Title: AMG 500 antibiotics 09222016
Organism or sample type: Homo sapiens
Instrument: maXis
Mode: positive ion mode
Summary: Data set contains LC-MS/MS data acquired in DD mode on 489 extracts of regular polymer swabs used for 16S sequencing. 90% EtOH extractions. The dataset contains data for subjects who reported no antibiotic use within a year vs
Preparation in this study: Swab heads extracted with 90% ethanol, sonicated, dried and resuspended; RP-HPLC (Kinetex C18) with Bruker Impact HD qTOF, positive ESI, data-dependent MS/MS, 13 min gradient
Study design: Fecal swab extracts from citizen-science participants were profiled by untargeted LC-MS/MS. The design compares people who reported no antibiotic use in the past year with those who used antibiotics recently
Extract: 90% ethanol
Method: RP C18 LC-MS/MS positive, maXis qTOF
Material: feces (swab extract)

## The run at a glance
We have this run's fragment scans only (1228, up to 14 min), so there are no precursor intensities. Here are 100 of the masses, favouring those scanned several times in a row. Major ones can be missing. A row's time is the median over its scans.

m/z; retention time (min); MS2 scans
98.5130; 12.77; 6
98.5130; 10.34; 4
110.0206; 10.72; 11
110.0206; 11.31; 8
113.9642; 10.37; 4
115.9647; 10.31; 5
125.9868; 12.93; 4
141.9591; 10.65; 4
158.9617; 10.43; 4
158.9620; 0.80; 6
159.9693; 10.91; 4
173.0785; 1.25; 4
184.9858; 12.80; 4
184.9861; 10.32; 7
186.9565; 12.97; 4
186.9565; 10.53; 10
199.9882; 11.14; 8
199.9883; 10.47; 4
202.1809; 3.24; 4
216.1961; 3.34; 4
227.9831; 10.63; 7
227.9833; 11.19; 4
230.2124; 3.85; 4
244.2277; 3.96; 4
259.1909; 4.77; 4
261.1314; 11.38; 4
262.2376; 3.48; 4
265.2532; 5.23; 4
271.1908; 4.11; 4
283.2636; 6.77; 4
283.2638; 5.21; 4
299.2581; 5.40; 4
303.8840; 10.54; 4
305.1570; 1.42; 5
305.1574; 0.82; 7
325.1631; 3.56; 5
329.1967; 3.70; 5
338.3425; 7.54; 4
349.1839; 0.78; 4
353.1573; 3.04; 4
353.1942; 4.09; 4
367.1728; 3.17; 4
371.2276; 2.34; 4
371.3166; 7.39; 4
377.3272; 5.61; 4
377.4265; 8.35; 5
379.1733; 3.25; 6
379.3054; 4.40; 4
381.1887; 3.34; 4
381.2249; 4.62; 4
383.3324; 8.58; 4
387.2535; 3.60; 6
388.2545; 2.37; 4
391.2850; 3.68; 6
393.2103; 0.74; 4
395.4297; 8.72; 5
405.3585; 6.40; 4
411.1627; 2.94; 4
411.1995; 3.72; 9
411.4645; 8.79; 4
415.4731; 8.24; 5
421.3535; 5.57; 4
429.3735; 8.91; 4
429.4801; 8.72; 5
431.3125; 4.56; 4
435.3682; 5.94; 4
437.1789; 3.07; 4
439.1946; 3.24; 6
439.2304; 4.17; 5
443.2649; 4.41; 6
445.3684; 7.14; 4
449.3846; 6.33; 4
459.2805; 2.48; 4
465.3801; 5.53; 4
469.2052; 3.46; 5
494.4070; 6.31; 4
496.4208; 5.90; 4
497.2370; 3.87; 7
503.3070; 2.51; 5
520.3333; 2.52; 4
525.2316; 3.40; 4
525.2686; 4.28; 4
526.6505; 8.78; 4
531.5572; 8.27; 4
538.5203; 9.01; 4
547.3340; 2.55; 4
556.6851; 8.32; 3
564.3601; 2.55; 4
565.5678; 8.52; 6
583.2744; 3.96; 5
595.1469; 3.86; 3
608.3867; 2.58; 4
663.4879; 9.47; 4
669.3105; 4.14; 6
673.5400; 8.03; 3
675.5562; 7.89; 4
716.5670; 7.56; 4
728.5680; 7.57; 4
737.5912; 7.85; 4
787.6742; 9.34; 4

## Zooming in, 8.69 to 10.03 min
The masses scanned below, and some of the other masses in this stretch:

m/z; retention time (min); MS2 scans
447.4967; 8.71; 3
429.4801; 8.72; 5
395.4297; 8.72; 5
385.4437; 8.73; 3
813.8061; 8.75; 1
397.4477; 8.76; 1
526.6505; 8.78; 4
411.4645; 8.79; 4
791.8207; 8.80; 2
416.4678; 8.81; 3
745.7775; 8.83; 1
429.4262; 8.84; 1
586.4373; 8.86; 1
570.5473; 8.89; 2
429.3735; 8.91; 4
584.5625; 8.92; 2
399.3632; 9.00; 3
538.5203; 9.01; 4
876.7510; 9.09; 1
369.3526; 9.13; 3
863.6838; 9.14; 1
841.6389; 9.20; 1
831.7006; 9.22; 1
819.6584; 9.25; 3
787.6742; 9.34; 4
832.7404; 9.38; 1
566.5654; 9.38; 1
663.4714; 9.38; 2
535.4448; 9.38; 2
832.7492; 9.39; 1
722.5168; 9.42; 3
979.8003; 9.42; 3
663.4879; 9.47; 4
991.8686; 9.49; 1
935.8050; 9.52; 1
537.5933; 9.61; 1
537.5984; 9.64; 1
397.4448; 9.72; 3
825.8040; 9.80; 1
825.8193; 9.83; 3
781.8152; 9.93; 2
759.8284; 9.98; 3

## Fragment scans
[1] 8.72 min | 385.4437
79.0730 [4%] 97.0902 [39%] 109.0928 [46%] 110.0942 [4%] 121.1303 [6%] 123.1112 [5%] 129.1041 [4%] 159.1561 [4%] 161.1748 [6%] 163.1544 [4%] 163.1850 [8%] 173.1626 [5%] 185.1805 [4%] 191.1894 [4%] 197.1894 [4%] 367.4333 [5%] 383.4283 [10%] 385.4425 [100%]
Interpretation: Mass differences fit H2O to 367.4333.

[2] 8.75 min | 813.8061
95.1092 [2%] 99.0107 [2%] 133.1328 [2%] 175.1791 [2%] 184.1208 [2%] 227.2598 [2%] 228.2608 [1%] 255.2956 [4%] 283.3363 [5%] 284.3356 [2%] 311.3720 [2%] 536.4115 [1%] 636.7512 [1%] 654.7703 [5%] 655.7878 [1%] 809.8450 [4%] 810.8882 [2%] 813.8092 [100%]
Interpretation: By mass alone: 133.1328 C6H17N2O+.

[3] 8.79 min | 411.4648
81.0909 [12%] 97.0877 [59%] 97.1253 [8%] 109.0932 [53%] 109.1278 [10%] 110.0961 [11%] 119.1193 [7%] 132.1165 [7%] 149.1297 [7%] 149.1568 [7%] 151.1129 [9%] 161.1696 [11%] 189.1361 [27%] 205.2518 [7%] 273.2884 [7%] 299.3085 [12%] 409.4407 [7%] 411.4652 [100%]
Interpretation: By mass alone: 151.1129 C10H15O+.

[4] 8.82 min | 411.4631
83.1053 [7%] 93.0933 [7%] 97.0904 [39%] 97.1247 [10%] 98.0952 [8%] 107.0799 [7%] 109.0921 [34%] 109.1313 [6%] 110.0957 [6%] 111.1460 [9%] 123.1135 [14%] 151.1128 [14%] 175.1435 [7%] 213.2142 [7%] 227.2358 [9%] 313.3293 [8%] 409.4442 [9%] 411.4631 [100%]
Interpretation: By mass alone: 151.1128 C10H15O+.

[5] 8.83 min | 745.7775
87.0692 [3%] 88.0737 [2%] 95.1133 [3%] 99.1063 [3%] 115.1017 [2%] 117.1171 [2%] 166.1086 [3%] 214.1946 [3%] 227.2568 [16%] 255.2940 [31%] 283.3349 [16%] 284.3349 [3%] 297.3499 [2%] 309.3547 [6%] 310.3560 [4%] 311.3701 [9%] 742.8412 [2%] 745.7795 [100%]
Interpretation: No annotation.

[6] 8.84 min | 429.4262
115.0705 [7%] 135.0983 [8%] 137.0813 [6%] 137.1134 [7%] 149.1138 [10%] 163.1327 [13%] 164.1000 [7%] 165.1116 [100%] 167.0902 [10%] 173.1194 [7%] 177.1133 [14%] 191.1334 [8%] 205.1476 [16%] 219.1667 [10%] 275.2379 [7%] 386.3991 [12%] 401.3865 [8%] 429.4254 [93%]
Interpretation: By mass alone: 163.1327 C8H19O3+.

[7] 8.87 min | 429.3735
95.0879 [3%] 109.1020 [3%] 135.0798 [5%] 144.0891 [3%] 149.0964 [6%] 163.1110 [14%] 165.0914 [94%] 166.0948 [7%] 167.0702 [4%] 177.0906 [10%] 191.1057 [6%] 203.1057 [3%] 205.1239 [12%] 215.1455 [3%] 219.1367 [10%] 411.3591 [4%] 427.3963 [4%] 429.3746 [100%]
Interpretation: The ion is C29H49O2+. This scan alone may not settle the call.
Peaks: 135.0798 C9H11O+; 149.0964 C10H13O+; 165.0914 C10H13O2+; 177.0906 C11H13O2+; 205.1239 C13H17O2+; 429.3746 C29H49O2+ (precursor)

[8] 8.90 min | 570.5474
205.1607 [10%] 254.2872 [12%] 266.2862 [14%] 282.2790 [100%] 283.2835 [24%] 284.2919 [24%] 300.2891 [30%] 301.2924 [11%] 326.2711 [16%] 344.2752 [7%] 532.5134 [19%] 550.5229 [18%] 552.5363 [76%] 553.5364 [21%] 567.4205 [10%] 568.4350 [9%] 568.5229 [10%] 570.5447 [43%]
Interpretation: C35H72NO4+; most likely C35H71NO4 as [M+H]+. No structure assigned. This scan alone may not settle the call.
Peaks: 266.2862 C18H36N+; 282.2790 C18H36NO+; 300.2891 C18H38NO2+; 552.5363 C35H70NO3+ (loss of H2O); 570.5447 C35H72NO4+ (precursor)

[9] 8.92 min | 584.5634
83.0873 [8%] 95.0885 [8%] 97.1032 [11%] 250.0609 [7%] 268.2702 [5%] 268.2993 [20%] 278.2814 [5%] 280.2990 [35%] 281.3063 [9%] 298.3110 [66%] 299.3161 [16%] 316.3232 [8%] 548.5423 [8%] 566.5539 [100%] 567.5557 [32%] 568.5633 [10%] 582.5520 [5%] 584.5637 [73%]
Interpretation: C36H74NO4+; most likely C36H73NO4 as [M+H]+. No structure assigned. This scan alone may not settle the call.
Peaks: 268.2993 C18H38N+; 280.2990 C19H38N+; 298.3110 C19H40NO+; 316.3232 C19H42NO2+; 548.5423 C36H70NO2+ (loss of 2 H2O); 566.5539 C36H72NO3+ (loss of H2O); 584.5637 C36H74NO4+ (precursor)

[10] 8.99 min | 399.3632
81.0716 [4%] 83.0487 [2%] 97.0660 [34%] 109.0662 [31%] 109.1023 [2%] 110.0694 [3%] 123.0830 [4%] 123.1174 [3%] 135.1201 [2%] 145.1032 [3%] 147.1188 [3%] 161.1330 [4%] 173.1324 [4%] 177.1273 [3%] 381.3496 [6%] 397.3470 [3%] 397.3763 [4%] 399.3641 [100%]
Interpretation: The ion is C28H47O+. This scan alone may not settle the call.

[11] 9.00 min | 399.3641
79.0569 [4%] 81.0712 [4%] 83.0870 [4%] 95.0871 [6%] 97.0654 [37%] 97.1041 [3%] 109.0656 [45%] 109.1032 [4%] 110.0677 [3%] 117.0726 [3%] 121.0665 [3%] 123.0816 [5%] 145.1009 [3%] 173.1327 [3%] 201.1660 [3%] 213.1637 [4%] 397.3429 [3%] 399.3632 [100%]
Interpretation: [M+H]+ of C28H46O; best candidate, uncertain: campest-4-en-3-one, CC(C)C(C)CCC(C)C1CCC2C3CCC4=CC(=O)CCC4(C)C3CCC12C. Class: Steroids and steroid derivatives.
Peaks: 97.0654 C6H9O+; 109.0656 C7H9O+; 123.0816 C8H11O+; 145.1009 C11H13+; 173.1327 C13H17+; 213.1637 C16H21+ (loss of C12H26O); 399.3632 C28H47O+ (precursor)
Possible structures for C28H46O [M+H]+ (probability): 0.67 campest-4-en-3-one, CC(C)C(C)CCC(C)C1CCC2C3CCC4=CC(=O)CCC4(C)C3CCC12C; 0.03 CCC(C)CCCC(C)C1CCC2C3CCC4=CC(=O)CCC4(C)C3CCC12C; 0.30 other

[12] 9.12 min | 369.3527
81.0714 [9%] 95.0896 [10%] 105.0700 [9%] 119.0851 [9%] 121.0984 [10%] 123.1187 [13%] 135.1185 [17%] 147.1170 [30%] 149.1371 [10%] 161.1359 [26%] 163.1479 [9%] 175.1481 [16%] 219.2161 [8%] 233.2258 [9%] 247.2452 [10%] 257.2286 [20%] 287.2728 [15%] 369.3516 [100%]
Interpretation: The ion is C27H45+.

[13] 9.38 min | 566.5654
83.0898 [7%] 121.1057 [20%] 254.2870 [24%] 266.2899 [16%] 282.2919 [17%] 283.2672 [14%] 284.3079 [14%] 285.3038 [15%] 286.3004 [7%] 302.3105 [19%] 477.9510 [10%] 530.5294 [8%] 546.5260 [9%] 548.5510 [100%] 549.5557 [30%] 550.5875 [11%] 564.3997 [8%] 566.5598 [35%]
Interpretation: No confident match or formula.

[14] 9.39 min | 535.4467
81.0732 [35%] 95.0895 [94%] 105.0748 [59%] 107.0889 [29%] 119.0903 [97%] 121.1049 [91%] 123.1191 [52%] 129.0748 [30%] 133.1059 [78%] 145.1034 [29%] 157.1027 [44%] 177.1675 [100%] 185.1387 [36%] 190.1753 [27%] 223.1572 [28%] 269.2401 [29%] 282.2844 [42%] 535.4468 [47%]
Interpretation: Unknown.

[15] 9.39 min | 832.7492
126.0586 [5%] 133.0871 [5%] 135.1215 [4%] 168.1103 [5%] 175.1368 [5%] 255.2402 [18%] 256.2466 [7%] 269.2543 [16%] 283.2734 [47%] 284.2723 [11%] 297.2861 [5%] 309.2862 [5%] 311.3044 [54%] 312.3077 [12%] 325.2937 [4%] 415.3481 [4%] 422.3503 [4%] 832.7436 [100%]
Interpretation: By mass alone: 133.0871 C6H13O3+.

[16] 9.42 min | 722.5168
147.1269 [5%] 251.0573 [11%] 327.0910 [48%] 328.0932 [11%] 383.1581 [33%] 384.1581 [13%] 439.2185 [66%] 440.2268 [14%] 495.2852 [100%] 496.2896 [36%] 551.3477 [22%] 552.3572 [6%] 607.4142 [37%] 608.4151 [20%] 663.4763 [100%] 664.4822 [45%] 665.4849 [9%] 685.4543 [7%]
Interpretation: Ranked ion formulas (unconfirmed): C41H72NO9+, score 0.12.

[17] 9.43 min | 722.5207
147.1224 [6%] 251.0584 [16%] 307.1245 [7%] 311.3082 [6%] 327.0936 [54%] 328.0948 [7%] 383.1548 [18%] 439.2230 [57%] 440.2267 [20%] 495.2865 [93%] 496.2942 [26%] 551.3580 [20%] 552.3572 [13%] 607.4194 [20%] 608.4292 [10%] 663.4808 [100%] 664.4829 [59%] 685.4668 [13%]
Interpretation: Ranked ion formulas (unconfirmed): C41H72NO9+, score 0.43.

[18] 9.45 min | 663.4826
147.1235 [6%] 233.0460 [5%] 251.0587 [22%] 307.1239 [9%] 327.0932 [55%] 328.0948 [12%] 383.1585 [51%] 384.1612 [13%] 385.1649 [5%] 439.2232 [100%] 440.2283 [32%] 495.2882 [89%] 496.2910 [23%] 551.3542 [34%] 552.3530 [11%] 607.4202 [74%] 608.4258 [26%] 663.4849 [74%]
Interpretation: Mass differences fit C4H8 to 607.4202. By mass alone: 147.1235 C5H15N4O+.

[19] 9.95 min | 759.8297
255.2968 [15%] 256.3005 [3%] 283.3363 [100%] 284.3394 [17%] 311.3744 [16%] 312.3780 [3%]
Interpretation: Ranked ion formulas (unconfirmed): C53H107O+, score 0.10.

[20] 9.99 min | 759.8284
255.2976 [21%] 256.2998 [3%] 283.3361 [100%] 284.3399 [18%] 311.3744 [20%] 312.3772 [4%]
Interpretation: Ranked ion formulas (unconfirmed): C53H107O+, score 0.08.

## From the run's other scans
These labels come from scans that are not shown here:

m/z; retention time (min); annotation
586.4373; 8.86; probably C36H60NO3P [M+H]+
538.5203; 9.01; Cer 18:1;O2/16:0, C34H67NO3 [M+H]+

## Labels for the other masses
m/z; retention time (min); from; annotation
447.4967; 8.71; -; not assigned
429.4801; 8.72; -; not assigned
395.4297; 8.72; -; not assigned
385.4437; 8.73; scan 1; not assigned
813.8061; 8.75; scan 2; not assigned
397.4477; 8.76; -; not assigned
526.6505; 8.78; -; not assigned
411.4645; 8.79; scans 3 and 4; not assigned
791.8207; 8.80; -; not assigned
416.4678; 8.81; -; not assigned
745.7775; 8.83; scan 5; not assigned
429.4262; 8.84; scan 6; not assigned
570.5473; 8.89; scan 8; probably C35H71NO4 [M+H]+
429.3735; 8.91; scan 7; probably C29H49O2+
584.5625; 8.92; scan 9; probably C36H73NO4 [M+H]+
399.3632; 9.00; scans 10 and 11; tentatively campest-4-en-3-one, C28H46O [M+H]+
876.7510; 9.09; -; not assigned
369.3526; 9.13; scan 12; probably C27H45+
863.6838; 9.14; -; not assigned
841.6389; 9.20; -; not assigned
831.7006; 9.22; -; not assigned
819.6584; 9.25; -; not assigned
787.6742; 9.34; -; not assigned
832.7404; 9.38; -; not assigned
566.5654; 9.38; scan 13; not assigned
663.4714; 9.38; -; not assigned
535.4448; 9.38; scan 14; not assigned
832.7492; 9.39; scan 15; not assigned
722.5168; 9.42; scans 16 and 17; not assigned
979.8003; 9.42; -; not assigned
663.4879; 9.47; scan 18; not assigned
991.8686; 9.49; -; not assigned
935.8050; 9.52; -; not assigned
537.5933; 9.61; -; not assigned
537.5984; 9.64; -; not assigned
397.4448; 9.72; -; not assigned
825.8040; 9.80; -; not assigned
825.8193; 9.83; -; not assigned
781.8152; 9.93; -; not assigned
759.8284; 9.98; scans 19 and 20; not assigned